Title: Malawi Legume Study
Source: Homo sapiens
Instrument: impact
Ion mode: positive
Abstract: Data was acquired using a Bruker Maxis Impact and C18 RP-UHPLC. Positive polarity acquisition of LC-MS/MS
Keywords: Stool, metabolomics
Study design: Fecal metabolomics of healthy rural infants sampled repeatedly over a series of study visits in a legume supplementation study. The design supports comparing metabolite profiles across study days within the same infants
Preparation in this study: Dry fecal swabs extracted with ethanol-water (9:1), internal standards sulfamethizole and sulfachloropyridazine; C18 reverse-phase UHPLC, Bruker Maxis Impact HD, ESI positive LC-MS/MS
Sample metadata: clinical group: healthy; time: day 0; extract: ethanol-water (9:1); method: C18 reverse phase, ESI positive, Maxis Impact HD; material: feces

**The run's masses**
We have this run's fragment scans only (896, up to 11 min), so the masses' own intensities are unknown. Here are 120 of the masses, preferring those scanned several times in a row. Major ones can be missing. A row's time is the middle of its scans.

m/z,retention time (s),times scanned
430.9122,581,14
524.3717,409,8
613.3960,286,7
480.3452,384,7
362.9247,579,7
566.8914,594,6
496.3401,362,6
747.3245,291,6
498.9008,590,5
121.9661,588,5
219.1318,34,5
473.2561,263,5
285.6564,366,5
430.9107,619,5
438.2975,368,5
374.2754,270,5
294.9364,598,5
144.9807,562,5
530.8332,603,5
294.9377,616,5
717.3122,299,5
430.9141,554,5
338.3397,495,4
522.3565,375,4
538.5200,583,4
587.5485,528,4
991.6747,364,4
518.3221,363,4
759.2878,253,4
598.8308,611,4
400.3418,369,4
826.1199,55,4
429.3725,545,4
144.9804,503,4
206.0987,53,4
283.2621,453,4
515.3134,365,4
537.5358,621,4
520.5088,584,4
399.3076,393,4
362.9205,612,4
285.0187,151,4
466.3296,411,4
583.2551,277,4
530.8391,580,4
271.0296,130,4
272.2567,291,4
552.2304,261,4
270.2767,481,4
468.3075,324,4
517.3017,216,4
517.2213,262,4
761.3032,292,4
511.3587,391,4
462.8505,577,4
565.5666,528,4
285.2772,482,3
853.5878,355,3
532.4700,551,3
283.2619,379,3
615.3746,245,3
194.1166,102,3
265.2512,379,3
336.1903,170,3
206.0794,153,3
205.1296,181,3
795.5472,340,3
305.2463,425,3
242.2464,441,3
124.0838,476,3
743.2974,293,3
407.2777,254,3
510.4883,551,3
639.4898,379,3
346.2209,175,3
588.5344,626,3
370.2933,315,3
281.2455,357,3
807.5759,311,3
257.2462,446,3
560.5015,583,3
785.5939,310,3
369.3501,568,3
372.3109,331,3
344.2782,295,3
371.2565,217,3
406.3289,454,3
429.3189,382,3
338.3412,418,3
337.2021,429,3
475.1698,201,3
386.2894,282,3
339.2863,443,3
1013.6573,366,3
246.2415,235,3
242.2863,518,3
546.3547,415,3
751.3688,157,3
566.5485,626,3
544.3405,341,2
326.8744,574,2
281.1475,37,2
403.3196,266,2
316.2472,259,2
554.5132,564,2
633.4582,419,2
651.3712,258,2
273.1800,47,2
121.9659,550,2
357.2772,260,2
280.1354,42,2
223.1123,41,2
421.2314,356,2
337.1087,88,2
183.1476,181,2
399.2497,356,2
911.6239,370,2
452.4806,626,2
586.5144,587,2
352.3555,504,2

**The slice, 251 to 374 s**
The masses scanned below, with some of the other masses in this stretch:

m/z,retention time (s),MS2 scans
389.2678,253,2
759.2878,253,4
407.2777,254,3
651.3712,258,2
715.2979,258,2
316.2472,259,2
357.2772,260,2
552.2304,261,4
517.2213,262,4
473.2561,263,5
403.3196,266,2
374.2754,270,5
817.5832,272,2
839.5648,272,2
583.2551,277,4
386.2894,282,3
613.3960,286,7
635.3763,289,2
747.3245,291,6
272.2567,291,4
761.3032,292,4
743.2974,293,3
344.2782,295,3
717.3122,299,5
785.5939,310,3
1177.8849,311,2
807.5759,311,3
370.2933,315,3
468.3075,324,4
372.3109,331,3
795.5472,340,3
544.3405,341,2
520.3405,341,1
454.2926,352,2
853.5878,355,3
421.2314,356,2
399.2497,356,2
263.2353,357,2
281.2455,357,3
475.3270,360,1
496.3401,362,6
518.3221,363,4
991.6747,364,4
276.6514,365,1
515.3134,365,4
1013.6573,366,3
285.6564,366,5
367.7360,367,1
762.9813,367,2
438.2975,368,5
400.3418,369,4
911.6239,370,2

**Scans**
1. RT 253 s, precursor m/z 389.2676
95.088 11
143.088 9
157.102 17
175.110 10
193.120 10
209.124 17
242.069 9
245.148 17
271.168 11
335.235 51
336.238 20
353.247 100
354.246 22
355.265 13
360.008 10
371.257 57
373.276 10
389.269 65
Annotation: Composition C24H37O4+; not identified further. Confidence 0.99.
Chance of each structure: 7-Ketodeoxycholic acid, CC(CCC(=O)O)C1CCC2C3C(=O)CC4CC(O)CCC4(C)C3CC(O)C12C as [M+H-H2O]+, p=7%; 3,12-Diketocholanic acid, CC(CCC(=O)O)C1CCC2C3CCC4CC(=O)CCC4(C)C3CC(=O)C12C as [M+H]+, p=5%; 3beta,7alpha,12alpha-Trihydroxychol-5-en-24-oic Acid, CC(CCC(=O)O)C1CCC2C3C(O)C=C4CC(O)CCC4(C)C3CC(O)C12C as [M+H-H2O]+, p=4%; other, p=84%

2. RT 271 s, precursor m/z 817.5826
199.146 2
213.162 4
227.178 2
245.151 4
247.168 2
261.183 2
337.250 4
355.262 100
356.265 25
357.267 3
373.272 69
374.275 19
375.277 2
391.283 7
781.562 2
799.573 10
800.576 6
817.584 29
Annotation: Composition C48H81O10+; not identified further. Confidence 1.00.

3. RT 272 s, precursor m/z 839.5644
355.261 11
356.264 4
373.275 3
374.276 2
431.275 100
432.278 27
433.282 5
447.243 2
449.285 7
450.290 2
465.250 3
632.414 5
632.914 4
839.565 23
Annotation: Composition C48H80NaO10+; not identified further. Confidence 1.00.

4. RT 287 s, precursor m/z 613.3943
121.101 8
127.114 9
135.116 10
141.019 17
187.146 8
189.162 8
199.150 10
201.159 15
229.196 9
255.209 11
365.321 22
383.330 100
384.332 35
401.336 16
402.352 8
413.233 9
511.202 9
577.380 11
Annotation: Composition C33H57O10+; not identified further. Confidence 0.92. Likely class: Steroids and steroid derivatives.
Chance of each structure for C33H56O10 [M+H]+: cholestane-3,7,12,25-tetrol-3-glucuronide, CC(CCCC(C)(C)O)C1CCC2C3C(O)CC4CC(OC5OC(C(=O)O)C(O)C(O)C5O)CCC4(C)C3CC(O)C12C, p=16%; other, p=84%

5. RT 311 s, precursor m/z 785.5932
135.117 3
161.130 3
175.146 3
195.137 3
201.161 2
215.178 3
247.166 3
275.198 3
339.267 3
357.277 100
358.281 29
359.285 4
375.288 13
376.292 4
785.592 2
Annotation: Composition C48H81O8+; not identified further. Confidence 1.00. Likely class: Steroids and steroid derivatives.

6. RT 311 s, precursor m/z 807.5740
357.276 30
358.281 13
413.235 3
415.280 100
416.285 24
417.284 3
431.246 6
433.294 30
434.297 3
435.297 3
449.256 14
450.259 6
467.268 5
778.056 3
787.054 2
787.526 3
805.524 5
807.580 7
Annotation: Composition C48H80NaO8+; not identified further. Confidence 1.00. Likely class: Steroids and steroid derivatives.

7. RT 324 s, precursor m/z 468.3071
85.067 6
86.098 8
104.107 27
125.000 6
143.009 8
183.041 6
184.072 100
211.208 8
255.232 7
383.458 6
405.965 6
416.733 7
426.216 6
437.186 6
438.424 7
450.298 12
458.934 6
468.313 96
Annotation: Fragments are those of a lysophosphatidylcholine. Mass fits LPC 14:0, C22H46NO7P, as [M+H]+.

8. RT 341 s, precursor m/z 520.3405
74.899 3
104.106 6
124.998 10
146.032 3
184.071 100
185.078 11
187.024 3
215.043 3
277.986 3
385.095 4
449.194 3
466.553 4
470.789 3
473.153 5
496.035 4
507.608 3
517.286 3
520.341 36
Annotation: lysophosphatidylcholine; LPC 18:2; C26H50NO7P; [M+H]+.

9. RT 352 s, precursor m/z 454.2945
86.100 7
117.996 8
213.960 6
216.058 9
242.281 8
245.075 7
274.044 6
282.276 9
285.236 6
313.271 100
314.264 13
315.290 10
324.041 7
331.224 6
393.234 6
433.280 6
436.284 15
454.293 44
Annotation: Lipid: LPE 16:0 (C21H44NO7P, [M+H]+).

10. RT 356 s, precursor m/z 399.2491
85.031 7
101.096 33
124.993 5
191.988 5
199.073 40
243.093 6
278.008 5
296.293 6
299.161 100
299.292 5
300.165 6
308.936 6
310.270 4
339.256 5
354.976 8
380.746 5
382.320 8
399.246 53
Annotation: Tentatively Tri(butoxyethyl)phosphate, CCCCOCCOP(=O)(OCCOCCCC)OCCOCCCC (C18H39O7P, [M+H]+). Confidence 0.58.
Chance of each structure for C18H39O7P [M+H]+: Tri(butoxyethyl)phosphate, CCCCOCCOP(=O)(OCCOCCCC)OCCOCCCC, p=67%; tris[1-(2-methylpropoxy)ethyl] phosphate, CC(C)COC(C)OP(=O)(OC(C)OCC(C)C)OC(C)OCC(C)C, p=6%; other, p=27%

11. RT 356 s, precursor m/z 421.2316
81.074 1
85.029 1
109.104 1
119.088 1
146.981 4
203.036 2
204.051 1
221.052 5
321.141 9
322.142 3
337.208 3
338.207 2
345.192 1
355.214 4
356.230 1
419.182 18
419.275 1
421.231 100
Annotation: Elutes with scan 10, and together they fit one molecule, C18H39O7P, as [M+H]+ there and [M+Na]+ here. So this ion is probably C18H39NaO7P+.

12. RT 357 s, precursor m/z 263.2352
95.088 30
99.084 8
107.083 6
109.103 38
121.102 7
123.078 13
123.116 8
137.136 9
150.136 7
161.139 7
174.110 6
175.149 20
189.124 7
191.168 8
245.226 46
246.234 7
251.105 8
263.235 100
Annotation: Tentatively the lipid FA 18:2 (C18H32O2, [M+H-H2O]+).

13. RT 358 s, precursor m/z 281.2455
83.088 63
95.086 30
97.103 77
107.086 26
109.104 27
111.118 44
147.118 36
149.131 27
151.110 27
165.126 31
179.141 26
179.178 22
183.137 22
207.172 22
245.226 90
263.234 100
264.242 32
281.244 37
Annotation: Elutes with scan 12, and the two masses fit one molecule, C18H32O2, as [M+H-H2O]+ there and [M+H]+ here. The ion is then C18H33O2+.

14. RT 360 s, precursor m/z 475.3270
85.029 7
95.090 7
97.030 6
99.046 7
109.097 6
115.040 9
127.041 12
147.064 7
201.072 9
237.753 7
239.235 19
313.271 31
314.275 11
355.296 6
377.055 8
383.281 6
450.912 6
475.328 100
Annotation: Neutral losses: C6H10O5 to 313.271. Best ion formula, uncertain: C25H47O8+.

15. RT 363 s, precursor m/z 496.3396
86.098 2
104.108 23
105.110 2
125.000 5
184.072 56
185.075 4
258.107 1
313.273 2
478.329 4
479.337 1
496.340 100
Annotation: Level 3: LPC 16:0 | C24H50NO7P | [M+H]+.

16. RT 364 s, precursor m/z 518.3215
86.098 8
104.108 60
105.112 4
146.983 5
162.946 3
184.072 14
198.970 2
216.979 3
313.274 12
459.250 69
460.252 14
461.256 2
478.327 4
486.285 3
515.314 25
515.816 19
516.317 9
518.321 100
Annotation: Elutes with scan 15, and together they fit one molecule, C24H50NO7P, as [M+H]+ there and [M+Na]+ here. So this ion is probably C24H50NNaO7P+.

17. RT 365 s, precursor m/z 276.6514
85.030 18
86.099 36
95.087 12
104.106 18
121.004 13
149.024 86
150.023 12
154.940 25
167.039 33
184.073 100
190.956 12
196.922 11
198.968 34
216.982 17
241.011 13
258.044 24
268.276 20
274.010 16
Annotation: No formula scored well. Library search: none.

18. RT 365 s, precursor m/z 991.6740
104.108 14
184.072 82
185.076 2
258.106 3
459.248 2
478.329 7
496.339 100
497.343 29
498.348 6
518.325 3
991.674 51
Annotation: Comes out with scan 15, and together they fit one molecule, C24H50NO7P, as [M+H]+ there and [2M+H]+ here. So this ion is probably C48H101N2O14P2+.

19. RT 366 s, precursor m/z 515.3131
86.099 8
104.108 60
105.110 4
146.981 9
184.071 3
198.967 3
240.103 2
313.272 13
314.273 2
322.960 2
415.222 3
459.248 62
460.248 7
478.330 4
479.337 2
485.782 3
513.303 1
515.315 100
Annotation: Neutral losses: C4H8 to 459.248. Fragments with one fitting formula: 104.108 C5H14NO+. No formula scored well. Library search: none.

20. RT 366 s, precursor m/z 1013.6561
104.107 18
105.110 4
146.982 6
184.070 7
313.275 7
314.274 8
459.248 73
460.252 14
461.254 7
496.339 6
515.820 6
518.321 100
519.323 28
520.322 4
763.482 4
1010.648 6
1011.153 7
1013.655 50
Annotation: Appears at about the same time as scan 15, and together they fit one molecule, C24H50NO7P, as [M+H]+ there and [2M+Na]+ here. The ion is then C48H100N2NaO14P2+.

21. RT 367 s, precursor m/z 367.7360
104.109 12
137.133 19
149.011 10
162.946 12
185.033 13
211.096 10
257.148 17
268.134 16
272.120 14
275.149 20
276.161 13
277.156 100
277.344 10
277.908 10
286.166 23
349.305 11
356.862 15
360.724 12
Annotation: Fragments with one fitting formula: 137.133 C10H17+. No formula scored well. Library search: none.

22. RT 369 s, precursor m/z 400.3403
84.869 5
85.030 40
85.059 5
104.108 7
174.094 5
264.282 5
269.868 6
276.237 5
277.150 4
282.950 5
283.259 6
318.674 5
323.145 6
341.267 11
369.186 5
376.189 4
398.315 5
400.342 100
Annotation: Neutral losses: C3H9N to 341.267. Composition C23H46NO4+; not identified further. A better scan would help confirm this.

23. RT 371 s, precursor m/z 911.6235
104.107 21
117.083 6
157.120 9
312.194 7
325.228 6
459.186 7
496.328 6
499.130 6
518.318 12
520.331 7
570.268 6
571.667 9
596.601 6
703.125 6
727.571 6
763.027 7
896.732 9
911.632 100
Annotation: Composition C45H92NaO16+; not identified further. Another ion of the same compound would help confirm this.

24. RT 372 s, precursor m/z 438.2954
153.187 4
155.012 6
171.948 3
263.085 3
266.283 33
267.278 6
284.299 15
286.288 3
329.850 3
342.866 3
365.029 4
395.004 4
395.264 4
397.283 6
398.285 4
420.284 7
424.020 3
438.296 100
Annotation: Neutral losses: H2O to 420.284. Tentatively the lipid LPE O-16:1 (C21H44NO6P, [M+H]+).

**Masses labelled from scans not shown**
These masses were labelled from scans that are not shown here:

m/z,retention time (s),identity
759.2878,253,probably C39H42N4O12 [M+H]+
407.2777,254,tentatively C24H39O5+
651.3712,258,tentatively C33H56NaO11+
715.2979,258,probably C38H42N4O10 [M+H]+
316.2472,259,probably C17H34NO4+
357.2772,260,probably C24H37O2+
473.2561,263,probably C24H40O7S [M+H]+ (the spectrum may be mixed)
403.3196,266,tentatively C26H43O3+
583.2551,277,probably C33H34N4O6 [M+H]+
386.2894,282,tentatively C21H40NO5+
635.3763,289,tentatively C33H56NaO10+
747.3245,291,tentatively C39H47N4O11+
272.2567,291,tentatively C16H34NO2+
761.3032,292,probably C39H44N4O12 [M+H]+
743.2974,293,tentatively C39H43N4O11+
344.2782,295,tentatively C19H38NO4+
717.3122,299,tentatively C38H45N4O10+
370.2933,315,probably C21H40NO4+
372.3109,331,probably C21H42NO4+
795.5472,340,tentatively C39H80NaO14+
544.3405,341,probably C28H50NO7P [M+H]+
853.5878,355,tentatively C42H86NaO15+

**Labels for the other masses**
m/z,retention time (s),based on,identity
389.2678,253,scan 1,C24H37O4+
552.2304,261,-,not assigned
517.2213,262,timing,probably [M+2Na-H]+ of the molecule that gives 473.2561 (C24H40O7S)
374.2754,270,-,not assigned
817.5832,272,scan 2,C48H81O10+
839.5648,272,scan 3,C48H80NaO10+
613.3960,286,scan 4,C33H57O10+
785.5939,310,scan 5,C48H81O8+
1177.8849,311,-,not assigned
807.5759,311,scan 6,C48H80NaO8+
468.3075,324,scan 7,"LPC 14:0, C22H46NO7P [M+H]+"
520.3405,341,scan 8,"LPC 18:2, C26H50NO7P [M+H]+"
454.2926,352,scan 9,"LPE 16:0, C21H44NO7P [M+H]+"
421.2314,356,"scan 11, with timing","probably [M+Na]+ of the molecule that gives 399.2497 (tentatively Tri(butoxyethyl)phosphate), usually a lab contaminant"
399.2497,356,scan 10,"tentatively Tri(butoxyethyl)phosphate, C18H39O7P [M+H]+, usually a lab contaminant"
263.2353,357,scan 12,"tentatively FA 18:2, C18H32O2 [M+H-H2O]+"
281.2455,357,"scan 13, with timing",probably [M+H]+ of the molecule that gives 263.2353 (tentatively FA 18:2)
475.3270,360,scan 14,tentatively C25H47O8+
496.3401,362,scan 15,"LPC 16:0, C24H50NO7P [M+H]+"
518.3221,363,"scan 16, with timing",probably [M+Na]+ of the molecule that gives 496.3401 (LPC 16:0)
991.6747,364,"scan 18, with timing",probably [2M+H]+ of the molecule that gives 496.3401 (LPC 16:0)
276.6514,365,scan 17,not assigned
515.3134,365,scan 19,not assigned
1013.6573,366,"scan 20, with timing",probably [2M+Na]+ of the molecule that gives 496.3401 (LPC 16:0)
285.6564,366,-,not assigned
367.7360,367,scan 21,not assigned
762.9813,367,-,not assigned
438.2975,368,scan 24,"tentatively LPE O-16:1, C21H44NO6P [M+H]+"
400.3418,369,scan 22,probably C23H46NO4+
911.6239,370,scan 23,probably C45H92NaO16+

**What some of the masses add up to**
- At 263 s, 2 masses probably come from one molecule, C24H40O7S: 473.2561 [M+H]+ and 517.2213 [M+2Na-H]+.
- At 356 s, 2 masses probably come from one molecule, tentatively Tri(butoxyethyl)phosphate (C18H39O7P), usually a lab contaminant: 399.2497 [M+H]+ and 421.2314 [M+Na]+.
- At 357 s, 2 masses probably come from one molecule, tentatively FA 18:2 (C18H32O2): 263.2353 [M+H-H2O]+ and 281.2455 [M+H]+.
- At 362 s, 4 masses probably come from one molecule, LPC 16:0 (C24H50NO7P): 496.3401 [M+H]+, 518.3221 [M+Na]+, 991.6747 [2M+H]+ and 1013.6573 [2M+Na]+.